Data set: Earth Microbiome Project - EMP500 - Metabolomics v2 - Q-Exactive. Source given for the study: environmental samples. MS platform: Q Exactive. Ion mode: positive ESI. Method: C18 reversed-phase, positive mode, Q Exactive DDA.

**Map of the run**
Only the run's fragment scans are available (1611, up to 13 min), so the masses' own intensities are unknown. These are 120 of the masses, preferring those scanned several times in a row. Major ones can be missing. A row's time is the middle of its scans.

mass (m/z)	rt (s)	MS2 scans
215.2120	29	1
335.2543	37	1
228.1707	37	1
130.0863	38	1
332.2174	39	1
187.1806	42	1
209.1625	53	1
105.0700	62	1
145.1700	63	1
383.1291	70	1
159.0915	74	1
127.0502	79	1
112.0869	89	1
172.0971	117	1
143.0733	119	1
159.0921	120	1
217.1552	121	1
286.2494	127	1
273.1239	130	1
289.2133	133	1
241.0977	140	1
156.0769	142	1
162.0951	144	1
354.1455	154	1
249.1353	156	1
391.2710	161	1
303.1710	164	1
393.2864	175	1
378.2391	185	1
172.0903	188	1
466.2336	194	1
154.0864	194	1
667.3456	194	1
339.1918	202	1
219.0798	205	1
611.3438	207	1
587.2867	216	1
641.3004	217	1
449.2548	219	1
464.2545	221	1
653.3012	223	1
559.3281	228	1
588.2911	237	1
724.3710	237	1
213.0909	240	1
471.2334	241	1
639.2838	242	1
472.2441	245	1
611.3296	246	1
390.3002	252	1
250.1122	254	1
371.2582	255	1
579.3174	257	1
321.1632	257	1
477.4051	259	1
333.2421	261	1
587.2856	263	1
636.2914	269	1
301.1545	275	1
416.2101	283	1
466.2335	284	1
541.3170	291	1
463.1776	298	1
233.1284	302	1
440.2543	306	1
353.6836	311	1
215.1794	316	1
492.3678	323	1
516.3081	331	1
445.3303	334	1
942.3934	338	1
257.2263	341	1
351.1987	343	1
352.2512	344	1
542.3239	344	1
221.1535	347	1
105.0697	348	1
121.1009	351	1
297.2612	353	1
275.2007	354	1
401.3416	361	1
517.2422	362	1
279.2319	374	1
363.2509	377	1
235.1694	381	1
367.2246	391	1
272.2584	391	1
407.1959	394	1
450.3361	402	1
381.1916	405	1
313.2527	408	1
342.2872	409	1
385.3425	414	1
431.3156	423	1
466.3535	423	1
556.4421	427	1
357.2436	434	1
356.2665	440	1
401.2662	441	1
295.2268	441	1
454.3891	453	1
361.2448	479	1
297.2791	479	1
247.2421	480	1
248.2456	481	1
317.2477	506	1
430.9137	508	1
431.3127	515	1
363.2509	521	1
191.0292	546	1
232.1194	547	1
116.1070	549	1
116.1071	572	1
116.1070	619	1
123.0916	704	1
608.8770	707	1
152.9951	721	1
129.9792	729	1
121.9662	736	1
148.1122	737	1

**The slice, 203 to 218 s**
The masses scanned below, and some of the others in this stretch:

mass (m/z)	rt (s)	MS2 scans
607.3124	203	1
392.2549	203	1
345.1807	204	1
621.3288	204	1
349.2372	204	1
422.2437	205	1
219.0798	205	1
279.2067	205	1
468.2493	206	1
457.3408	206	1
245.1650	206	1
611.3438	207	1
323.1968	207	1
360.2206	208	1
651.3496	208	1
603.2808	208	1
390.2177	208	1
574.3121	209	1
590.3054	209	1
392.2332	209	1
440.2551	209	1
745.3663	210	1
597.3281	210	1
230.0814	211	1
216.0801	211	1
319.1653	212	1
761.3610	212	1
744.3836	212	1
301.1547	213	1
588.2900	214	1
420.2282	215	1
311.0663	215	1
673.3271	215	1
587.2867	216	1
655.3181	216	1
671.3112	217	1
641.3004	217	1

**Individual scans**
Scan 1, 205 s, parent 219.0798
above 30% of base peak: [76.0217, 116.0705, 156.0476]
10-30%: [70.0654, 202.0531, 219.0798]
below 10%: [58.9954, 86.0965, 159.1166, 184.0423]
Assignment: Likely Cysteinyl-Proline, NC(CS)C(=O)N1CCCC1C(=O)O or a close isomer (C8H14N2O3S, [M+H]+). Confidence 0.72. Likely class: Carboxylic acids and derivatives.
Annotated peaks:
  219.0798 = C8H15N2O3S+ (precursor)
  202.0531 = C8H12NO3S+ loss of NH3
  156.0476 = C7H10NOS+ loss of CH5NO2
  116.0705 = C5H10NO2+ loss of C3H5NOS
  86.0965 = C5H12N+ loss of C3H3NO3S
  76.0217 = C2H6NS+ loss of C6H9NO3
  70.0654 = C4H8N+ loss of C4H7NO3S
  58.9954 = C2H3S+ loss of C6H12N2O3

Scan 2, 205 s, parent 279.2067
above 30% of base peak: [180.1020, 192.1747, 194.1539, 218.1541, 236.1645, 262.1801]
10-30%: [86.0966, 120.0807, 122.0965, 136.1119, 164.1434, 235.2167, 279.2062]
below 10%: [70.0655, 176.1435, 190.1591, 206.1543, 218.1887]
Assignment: Ion formula probably C16H27N2O2+. Confidence 0.83.
Annotated peaks:
  279.2062 = C16H27N2O2+ (precursor)
  262.1801 = C16H24NO2+ loss of NH3
  236.1645 = C14H22NO2+ loss of C2H5N
  235.2167 = C15H27N2+ loss of CO2
  218.1541 = C14H20NO+ loss of C2H7NO
  206.1543 = C13H20NO+ loss of C3H7NO
  194.1539 = C12H20NO+ loss of C4H7NO
  192.1747 = C13H22N+ loss of C3H5NO2
  190.1591 = C13H20N+ loss of C3H7NO2
  180.1020 = C10H14NO2+ loss of C6H13N
  176.1435 = C12H18N+ loss of C4H9NO2
  164.1434 = C11H18N+ loss of C5H9NO2
  136.1119 = C9H14N+ loss of C7H13NO2
  122.0965 = C8H12N+ loss of C8H15NO2
  120.0807 = C8H10N+ loss of C8H17NO2
  86.0966 = C5H12N+ loss of C11H15NO2
  70.0655 = C4H8N+

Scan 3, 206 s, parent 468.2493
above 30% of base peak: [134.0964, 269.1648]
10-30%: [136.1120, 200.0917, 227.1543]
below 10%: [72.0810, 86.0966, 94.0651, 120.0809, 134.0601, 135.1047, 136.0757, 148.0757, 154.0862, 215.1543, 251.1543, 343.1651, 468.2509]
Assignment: Tentatively COc1cc(C=CC(=O)NCCCCN(CCCN)C(=O)C=Cc2ccc(O)cc2)ccc1O or a related isomer (C26H33N3O5, [M+H]+). This scan alone may not settle the call. Confidence 0.51.
Chance of each structure for C26H33N3O5 [M+H]+:
  COc1cc(C=CC(=O)NCCCCN(CCCN)C(=O)C=Cc2ccc(O)cc2)ccc1O (10%)
  COc1cc(C=CC(=O)NCCCCNCCCNC(=O)C=Cc2ccc(O)cc2)ccc1O (9%)
  COc1cc(C=CC(=O)N(CCCCN)CCCNC(=O)C=Cc2ccc(O)cc2)ccc1O (8%)
  COc1cc(C=CC(=O)NCCCNCCCCNC(=O)C=Cc2ccc(O)cc2)ccc1O (4%)
  none of these (69%)
Annotated peaks:
  468.2509 = C26H34N3O5+ (precursor)
  343.1651 = C19H23N2O4+ loss of C7H11NO
  269.1648 = C17H21N2O+ loss of C9H13NO4
  227.1543 = C15H19N2+
  200.0917 = C9H14NO4+
  148.0757 = C9H10NO+
  136.1120 = C9H14N+
  136.0757 = C8H10NO+
  134.0964 = C9H12N+
  134.0601 = C8H8NO+
  94.0651 = C6H8N+

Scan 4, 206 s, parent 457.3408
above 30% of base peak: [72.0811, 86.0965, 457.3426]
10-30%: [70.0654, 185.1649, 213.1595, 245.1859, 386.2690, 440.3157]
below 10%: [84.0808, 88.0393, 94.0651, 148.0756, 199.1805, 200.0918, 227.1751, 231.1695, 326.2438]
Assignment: Tentative formulas, best first: C26H46N2NaO3+, score 0.13. Fragments with one fitting formula: 94.0651 C6H8N+, 86.0965 C5H12N+, 84.0808 C5H10N+, 72.0811 C4H10N+, 70.0654 C4H8N+. Often a marker: 86.0965 (leucine or isoleucine immonium), 70.0654 (proline immonium); isomers are possible.

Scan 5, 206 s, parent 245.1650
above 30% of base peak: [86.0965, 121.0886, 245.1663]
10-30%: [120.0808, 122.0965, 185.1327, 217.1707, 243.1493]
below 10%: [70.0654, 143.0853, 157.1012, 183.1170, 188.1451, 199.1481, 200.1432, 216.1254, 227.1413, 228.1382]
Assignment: Ion formula probably C15H21N2O+. Confidence 0.82.
Annotated peaks:
  245.1663 = C15H21N2O+ (precursor)
  228.1382 = C15H18NO+ loss of NH3
  217.1707 = C14H21N2+ loss of CO
  216.1254 = C13H16N2O+•
  200.1432 = C14H18N+ loss of CH3NO
  185.1327 = C14H17+ loss of CH4N2O
  183.1170 = C14H15+ loss of CH6N2O
  157.1012 = C12H13+ loss of C3H8N2O
  143.0853 = C11H11+ loss of C4H10N2O
  122.0965 = C8H12N+ loss of C7H9NO
  121.0886 = C8H11N+•
  120.0808 = C8H10N+ loss of C7H11NO
  86.0965 = C5H12N+ loss of C10H9NO
  70.0654 = C4H8N+ loss of C11H13NO

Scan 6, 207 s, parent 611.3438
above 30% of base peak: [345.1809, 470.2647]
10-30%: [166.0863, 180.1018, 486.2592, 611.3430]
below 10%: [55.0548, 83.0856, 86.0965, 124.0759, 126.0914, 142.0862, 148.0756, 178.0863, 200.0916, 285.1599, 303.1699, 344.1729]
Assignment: Ion C33H47N4O7+, likely [M+H]+ of C33H46N4O7; structure open. Confidence 0.86. Likely class: Tetrapyrroles and derivatives.
Chance of each structure for C33H46N4O7 [M+H]+:
  CCC1C(C=C2NC(Cc3[nH]c(CC4NC(=O)C(C(C)O)=C4C)c(C)c3CCC(=O)O)=C(CCC(=O)O)C2C)NC(=O)C1C (9%)
  CCC1C(CC2=NC(Cc3[nH]c(CC4NC(=O)C(CCO)=C4C)c(C)c3CCC(=O)O)C(CCC(=O)O)=C2C)NC(=O)C1C (in silico) (7%)
  CCC1=C(C)C(Cc2[nH]c(Cc3[nH]c(CC4NC(=O)C(C)C4CCO)c(C)c3CCC(=O)O)c(CCC(=O)O)c2C)NC1=O (in silico) (4%)
  none of these (80%)
Annotated peaks:
  611.3430 = C33H47N4O7+ (precursor)
  486.2592 = C26H36N3O6+ loss of C7H11NO
  470.2647 = C26H36N3O5+ loss of C7H11NO2
  345.1809 = C19H25N2O4+
  285.1599 = C17H21N2O2+
  200.0916 = C9H14NO4+
  180.1018 = C10H14NO2+
  178.0863 = C10H12NO2+
  166.0863 = C9H12NO2+
  148.0756 = C9H10NO+
  142.0862 = C7H12NO2+
  126.0914 = C7H12NO+
  124.0759 = C7H10NO+
  83.0856 = C6H11+

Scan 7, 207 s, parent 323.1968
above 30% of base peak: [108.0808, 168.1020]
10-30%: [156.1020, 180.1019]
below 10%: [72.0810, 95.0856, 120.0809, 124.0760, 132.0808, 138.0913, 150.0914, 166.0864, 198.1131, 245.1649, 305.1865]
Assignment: Ion formula probably C17H27N2O4+. Confidence 0.64.
Annotated peaks:
  305.1865 = C17H25N2O3+ loss of H2O
  180.1019 = C10H14NO2+ loss of C7H13NO2
  168.1020 = C9H14NO2+ loss of C8H13NO2
  166.0864 = C9H12NO2+ loss of C8H15NO2
  156.1020 = C8H14NO2+ loss of C9H13NO2
  150.0914 = C9H12NO+ loss of C8H15NO3
  108.0808 = C7H10N+

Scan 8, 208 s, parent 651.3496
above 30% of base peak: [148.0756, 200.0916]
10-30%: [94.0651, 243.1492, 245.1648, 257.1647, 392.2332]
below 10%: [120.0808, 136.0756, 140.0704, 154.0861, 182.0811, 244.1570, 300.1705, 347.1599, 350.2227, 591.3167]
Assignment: Fragments with one fitting formula: 154.0861 C8H12NO2+, 94.0651 C6H8N+.

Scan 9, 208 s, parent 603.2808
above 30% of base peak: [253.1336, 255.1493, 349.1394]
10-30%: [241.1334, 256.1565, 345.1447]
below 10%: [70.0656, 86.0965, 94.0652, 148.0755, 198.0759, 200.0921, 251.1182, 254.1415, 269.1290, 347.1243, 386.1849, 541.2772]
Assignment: Tentative formulas, best first: C33H39N4O7+, score 0.18. Fragments with one fitting formula: 94.0652 C6H8N+, 86.0965 C5H12N+.

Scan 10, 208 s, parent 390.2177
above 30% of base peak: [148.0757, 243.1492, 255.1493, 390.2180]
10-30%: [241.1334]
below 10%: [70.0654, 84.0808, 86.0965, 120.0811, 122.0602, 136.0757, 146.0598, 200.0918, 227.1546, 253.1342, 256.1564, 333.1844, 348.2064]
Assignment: Ion formula C24H28N3O2+; adduct and structure open. This scan alone may not settle the call. Confidence 0.93.
Annotated peaks:
  390.2180 = C24H28N3O2+ (precursor)
  348.2064 = C22H26N3O+ loss of C2H2O
  255.1493 = C16H19N2O+ loss of C8H9NO
  243.1492 = C15H19N2O+ loss of C9H9NO
  241.1334 = C15H17N2O+ loss of C9H11NO
  148.0757 = C9H10NO+
  136.0757 = C8H10NO+
  122.0602 = C7H8NO+
  120.0811 = C8H10N+
  86.0965 = C5H12N+
  84.0808 = C5H10N+
  70.0654 = C4H8N+

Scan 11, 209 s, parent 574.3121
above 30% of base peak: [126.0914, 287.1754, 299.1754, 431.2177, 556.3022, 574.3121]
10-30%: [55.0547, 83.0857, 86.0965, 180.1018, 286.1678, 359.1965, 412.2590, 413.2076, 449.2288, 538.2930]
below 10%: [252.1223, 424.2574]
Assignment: Ion formula probably C30H44N3O8+. Confidence 0.54.
Annotated peaks:
  574.3121 = C30H44N3O8+ (precursor)
  556.3022 = C30H42N3O7+ loss of H2O
  538.2930 = C30H40N3O6+ loss of 2 H2O
  449.2288 = C23H33N2O7+ loss of C7H11NO
  431.2177 = C23H31N2O6+ loss of C7H13NO2
  424.2574 = C22H36N2O6+•
  413.2076 = C23H29N2O5+ loss of C7H15NO3
  412.2590 = C24H34N3O3+ loss of C6H10O5
  359.1965 = C20H27N2O4+
  299.1754 = C18H23N2O2+
  287.1754 = C17H23N2O2+
  286.1678 = C17H22N2O2+•
  252.1223 = C13H18NO4+
  180.1018 = C10H14NO2+
  126.0914 = C7H12NO+
  86.0965 = C5H12N+
  83.0857 = C6H11+
  55.0547 = C4H7+

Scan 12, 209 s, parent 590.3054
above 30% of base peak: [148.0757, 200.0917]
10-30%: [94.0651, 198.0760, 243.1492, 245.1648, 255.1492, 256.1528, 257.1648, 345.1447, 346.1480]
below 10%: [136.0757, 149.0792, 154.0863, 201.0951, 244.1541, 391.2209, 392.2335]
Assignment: Fragments with one fitting formula: 154.0863 C8H12NO2+, 136.0757 C8H10NO+, 94.0651 C6H8N+.

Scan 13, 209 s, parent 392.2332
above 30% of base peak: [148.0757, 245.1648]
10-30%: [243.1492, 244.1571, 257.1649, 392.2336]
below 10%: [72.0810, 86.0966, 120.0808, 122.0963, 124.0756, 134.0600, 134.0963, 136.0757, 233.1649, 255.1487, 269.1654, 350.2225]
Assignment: Tentative formulas, best first: C24H30N3O2+, score 0.82. The first would be C24H29N3O2 as [M+H]+. If C24H30N3O2+: assigned ions: 257.1649 C16H21N2O+, 245.1648 C15H21N2O+, 243.1492 C15H19N2O+, 148.0757 C9H10NO+, 120.0808 C8H10N+, 86.0966 C5H12N+.

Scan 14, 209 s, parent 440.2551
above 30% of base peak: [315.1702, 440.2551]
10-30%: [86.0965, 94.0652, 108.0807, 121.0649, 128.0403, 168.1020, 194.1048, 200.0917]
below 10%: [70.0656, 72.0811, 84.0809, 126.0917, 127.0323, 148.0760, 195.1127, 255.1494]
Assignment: Ion formula probably C25H34N3O4+. Another ion of the same compound would help confirm this. Confidence 0.80.
Annotated peaks:
  440.2551 = C25H34N3O4+ (precursor)
  315.1702 = C18H23N2O3+ loss of C7H11NO
  255.1494 = C16H19N2O+ loss of C9H15NO3
  200.0917 = C9H14NO4+
  195.1127 = C10H15N2O2+
  194.1048 = C10H14N2O2+•
  168.1020 = C9H14NO2+
  148.0760 = C9H10NO+
  126.0917 = C7H12NO+
  121.0649 = C8H9O+
  108.0807 = C7H10N+
  94.0652 = C6H8N+
  86.0965 = C5H12N+
  84.0809 = C5H10N+
  72.0811 = C4H10N+
  70.0656 = C4H8N+

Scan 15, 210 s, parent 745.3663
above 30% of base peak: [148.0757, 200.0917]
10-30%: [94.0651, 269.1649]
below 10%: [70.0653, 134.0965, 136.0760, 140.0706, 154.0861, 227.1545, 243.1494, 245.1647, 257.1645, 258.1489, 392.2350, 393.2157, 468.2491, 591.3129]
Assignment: Fragments with one fitting formula: 154.0861 C8H12NO2+, 134.0965 C9H12N+, 94.0651 C6H8N+.

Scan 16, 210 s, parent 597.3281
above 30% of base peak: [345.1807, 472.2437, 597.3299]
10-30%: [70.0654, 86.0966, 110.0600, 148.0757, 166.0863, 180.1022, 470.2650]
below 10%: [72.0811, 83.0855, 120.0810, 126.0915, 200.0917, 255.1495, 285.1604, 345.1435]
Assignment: Tentative formulas, best first: C32H45N4O7+, score 0.19. Fragments with one fitting formula: 166.0863 C9H12NO2+, 126.0915 C7H12NO+, 120.0810 C8H10N+, 110.0600 C6H8NO+, 86.0966 C5H12N+, 83.0855 C6H11+, 72.0811 C4H10N+, 70.0654 C4H8N+. Often a marker: 86.0966 (leucine or isoleucine immonium), 70.0654 (proline immonium); isomers are possible.

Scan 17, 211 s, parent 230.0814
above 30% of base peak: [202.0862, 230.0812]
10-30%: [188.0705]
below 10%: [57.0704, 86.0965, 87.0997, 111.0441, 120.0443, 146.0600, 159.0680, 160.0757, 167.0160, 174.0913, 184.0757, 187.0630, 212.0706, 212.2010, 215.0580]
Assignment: Ion formula C13H12NO3+; adduct and structure open. Confidence 0.99.
Annotated peaks:
  230.0812 = C13H12NO3+ (precursor)
  212.0706 = C13H10NO2+ loss of H2O
  202.0862 = C12H12NO2+ loss of CO
  188.0705 = C11H10NO2+ loss of C2H2O
  184.0757 = C12H10NO+ loss of CH2O2
  160.0757 = C10H10NO+ loss of C3H2O2
  146.0600 = C9H8NO+ loss of C4H4O2
  120.0443 = C7H6NO+ loss of C6H6O2
  111.0441 = C6H7O2+ loss of C7H5NO

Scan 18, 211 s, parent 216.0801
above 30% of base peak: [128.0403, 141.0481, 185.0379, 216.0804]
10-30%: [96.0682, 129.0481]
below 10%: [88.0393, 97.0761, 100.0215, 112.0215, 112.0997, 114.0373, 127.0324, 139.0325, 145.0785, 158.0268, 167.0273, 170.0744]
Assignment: [M+H]+ of C8H13N3O2S; best candidate, uncertain: Ovothiol B, CNC(Cc1c(S)ncn1C)C(=O)O. Confidence 0.56. Likely class: Carboxylic acids and derivatives.
Chance of each structure for C8H13N3O2S [M+H]+:
  Ovothiol B, CNC(Cc1c(S)ncn1C)C(=O)O (56%)
  none of these (44%)
Annotated peaks:
  216.0804 = C8H14N3O2S+ (precursor)
  185.0379 = C7H9N2O2S+ loss of CH5N
  170.0744 = C7H12N3S+ loss of CH2O2
  167.0273 = C7H7N2OS+
  141.0481 = C6H9N2S+ loss of C2H5NO2
  139.0325 = C6H7N2S+ loss of C2H7NO2
  129.0481 = C5H9N2S+ loss of C3H5NO2
  114.0373 = C5H8NS+ loss of C3H6N2O2

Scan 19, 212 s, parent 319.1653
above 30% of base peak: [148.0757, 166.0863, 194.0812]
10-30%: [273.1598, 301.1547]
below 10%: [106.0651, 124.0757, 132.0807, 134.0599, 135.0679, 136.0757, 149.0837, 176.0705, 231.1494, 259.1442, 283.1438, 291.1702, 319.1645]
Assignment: Ion C17H23N2O4+, likely [M+H]+ of C17H22N2O4; structure open. Confidence 0.95.
Annotated peaks:
  319.1645 = C17H23N2O4+ (precursor)
  301.1547 = C17H21N2O3+ loss of H2O
  273.1598 = C16H21N2O2+ loss of CH2O2
  231.1494 = C14H19N2O+ loss of C3H4O3
  194.0812 = C10H12NO3+ loss of C7H11NO
  176.0705 = C10H10NO2+ loss of C7H13NO2
  166.0863 = C9H12NO2+ loss of C8H11NO2
  148.0757 = C9H10NO+ loss of C8H13NO3
  124.0757 = C7H10NO+ loss of C10H13NO3

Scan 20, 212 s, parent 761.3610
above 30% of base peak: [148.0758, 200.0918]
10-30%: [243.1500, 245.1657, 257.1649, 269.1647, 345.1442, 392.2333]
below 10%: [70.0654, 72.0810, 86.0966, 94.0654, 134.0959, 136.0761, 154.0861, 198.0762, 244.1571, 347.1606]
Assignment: Fragments with one fitting formula: 154.0861 C8H12NO2+, 94.0654 C6H8N+, 86.0966 C5H12N+.

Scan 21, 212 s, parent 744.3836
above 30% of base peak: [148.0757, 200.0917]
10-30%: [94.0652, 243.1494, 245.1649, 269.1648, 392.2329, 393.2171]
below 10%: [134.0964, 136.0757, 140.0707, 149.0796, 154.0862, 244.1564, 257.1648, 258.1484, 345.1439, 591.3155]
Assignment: Fragments with one fitting formula: 154.0862 C8H12NO2+, 94.0652 C6H8N+.

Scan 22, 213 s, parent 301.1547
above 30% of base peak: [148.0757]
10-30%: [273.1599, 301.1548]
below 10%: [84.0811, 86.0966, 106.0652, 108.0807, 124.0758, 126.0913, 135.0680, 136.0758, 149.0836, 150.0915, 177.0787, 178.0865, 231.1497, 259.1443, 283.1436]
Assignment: Appears at about the same time as scan 19, and the two masses fit one molecule, C17H22N2O4, as [M+H]+ there and [M+H-H2O]+ here. The ion is then C17H21N2O3+.
Annotated peaks:
  301.1548 = C17H21N2O3+ (precursor)
  273.1599 = C16H21N2O2+ loss of CO
  259.1443 = C15H19N2O2+ loss of C2H2O
  148.0757 = C9H10NO+ loss of C8H11NO2
  124.0758 = C7H10NO+ loss of C10H11NO2

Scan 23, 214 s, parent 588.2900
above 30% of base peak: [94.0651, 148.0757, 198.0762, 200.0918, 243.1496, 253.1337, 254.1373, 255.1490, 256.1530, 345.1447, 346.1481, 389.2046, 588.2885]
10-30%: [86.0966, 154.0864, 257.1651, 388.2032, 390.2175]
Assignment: Ion C33H39N4O6+, likely [M+H]+ of C33H38N4O6; structure open. The selected precursor is its M+1 isotope peak. Confidence 0.85.

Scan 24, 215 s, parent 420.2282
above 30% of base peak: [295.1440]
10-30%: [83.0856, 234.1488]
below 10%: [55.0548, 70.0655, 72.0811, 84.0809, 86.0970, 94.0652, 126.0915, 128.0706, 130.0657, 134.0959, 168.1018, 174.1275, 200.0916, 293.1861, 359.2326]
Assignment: Ion formula probably C25H30N3O3+. Confidence 0.55.
Annotated peaks:
  295.1440 = C18H19N2O2+ loss of C7H11NO
  234.1488 = C14H20NO2+ loss of C11H10N2O
  174.1275 = C12H16N+
  168.1018 = C9H14NO2+
  134.0959 = C9H12N+
  128.0706 = C6H10NO2+
  126.0915 = C7H12NO+
  94.0652 = C6H8N+
  84.0809 = C5H10N+
  83.0856 = C6H11+
  70.0655 = C4H8N+
  55.0548 = C4H7+

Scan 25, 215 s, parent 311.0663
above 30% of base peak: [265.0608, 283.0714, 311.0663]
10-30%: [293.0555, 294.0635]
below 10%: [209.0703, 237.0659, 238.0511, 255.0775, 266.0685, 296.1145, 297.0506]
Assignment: Ion C16H11N2O5+, likely [M+H]+ of C16H10N2O5; structure open. Confidence 0.84.
Annotated peaks:
  311.0663 = C16H11N2O5+ (precursor)
  297.0506 = C15H9N2O5+ loss of CH2
  294.0635 = C16H10N2O4+•
  293.0555 = C16H9N2O4+ loss of H2O
  283.0714 = C15H11N2O4+ loss of CO
  266.0685 = C15H10N2O3+•
  265.0608 = C15H9N2O3+ loss of CH2O2
  237.0659 = C14H9N2O2+ loss of C2H2O3

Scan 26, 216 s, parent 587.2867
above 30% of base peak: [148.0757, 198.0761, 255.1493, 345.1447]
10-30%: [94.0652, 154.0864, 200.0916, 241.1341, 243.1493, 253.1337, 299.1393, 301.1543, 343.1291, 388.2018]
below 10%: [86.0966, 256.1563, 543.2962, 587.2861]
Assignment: Ion C33H39N4O6+, likely [M+H]+ of C33H38N4O6; structure open. Confidence 0.93. Likely class: Tetrapyrroles and derivatives.
Annotated peaks:
  587.2861 = C33H39N4O6+ (precursor)
  543.2962 = C32H39N4O4+ loss of CO2
  388.2018 = C24H26N3O2+ loss of C9H13NO4
  345.1447 = C18H21N2O5+
  343.1291 = C18H19N2O5+
  301.1543 = C17H21N2O3+
  299.1393 = C17H19N2O3+
  255.1493 = C16H19N2O+
  253.1337 = C16H17N2O+
  243.1493 = C15H19N2O+
  241.1341 = C15H17N2O+
  200.0916 = C9H14NO4+
  198.0761 = C9H12NO4+
  154.0864 = C8H12NO2+
  148.0757 = C9H10NO+
  94.0652 = C6H8N+
  86.0966 = C5H12N+

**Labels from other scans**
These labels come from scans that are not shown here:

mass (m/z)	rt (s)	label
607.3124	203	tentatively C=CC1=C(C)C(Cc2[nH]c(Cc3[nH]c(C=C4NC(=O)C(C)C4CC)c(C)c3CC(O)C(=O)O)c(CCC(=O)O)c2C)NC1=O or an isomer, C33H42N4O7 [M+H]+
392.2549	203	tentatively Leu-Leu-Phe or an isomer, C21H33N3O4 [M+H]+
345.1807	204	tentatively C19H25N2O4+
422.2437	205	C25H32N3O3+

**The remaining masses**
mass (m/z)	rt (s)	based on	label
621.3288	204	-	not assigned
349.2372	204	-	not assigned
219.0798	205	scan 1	likely Cysteinyl-Proline or an isomer, C8H14N2O3S [M+H]+
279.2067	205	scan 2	tentatively C16H27N2O2+
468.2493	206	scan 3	tentatively COc1cc(C=CC(=O)NCCCCN(CCCN)C(=O)C=Cc2ccc(O)cc2)ccc1O or an isomer, C26H33N3O5 [M+H]+
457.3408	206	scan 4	not assigned
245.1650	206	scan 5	tentatively C15H21N2O+
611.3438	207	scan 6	probably C33H46N4O7 [M+H]+
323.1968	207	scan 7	tentatively C17H27N2O4+
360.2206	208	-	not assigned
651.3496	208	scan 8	not assigned
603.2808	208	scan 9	not assigned
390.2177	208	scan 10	probably C24H28N3O2+
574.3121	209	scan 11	tentatively C30H44N3O8+
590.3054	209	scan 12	not assigned
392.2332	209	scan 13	not assigned
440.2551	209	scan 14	tentatively C25H34N3O4+
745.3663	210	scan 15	not assigned
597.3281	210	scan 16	not assigned
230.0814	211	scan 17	C13H12NO3+
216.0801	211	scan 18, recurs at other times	tentatively Ovothiol B, C8H13N3O2S [M+H]+ (perhaps background, or a peak's tail)
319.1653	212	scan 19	probably C17H22N2O4 [M+H]+
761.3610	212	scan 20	not assigned
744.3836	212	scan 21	not assigned
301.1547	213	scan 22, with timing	probably [M+H-H2O]+ of the molecule that gives 319.1653 (C17H22N2O4)
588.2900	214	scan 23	perhaps an isotope peak of C33H39N4O6+
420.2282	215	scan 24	tentatively C25H30N3O3+
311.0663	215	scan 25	probably C16H10N2O5 [M+H]+
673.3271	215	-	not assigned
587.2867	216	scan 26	probably C33H38N4O6 [M+H]+
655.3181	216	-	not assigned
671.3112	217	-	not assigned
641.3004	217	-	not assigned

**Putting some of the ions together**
- At 212 s, 2 masses probably come from one molecule, C17H22N2O4: 319.1653 [M+H]+ and 301.1547 [M+H-H2O]+.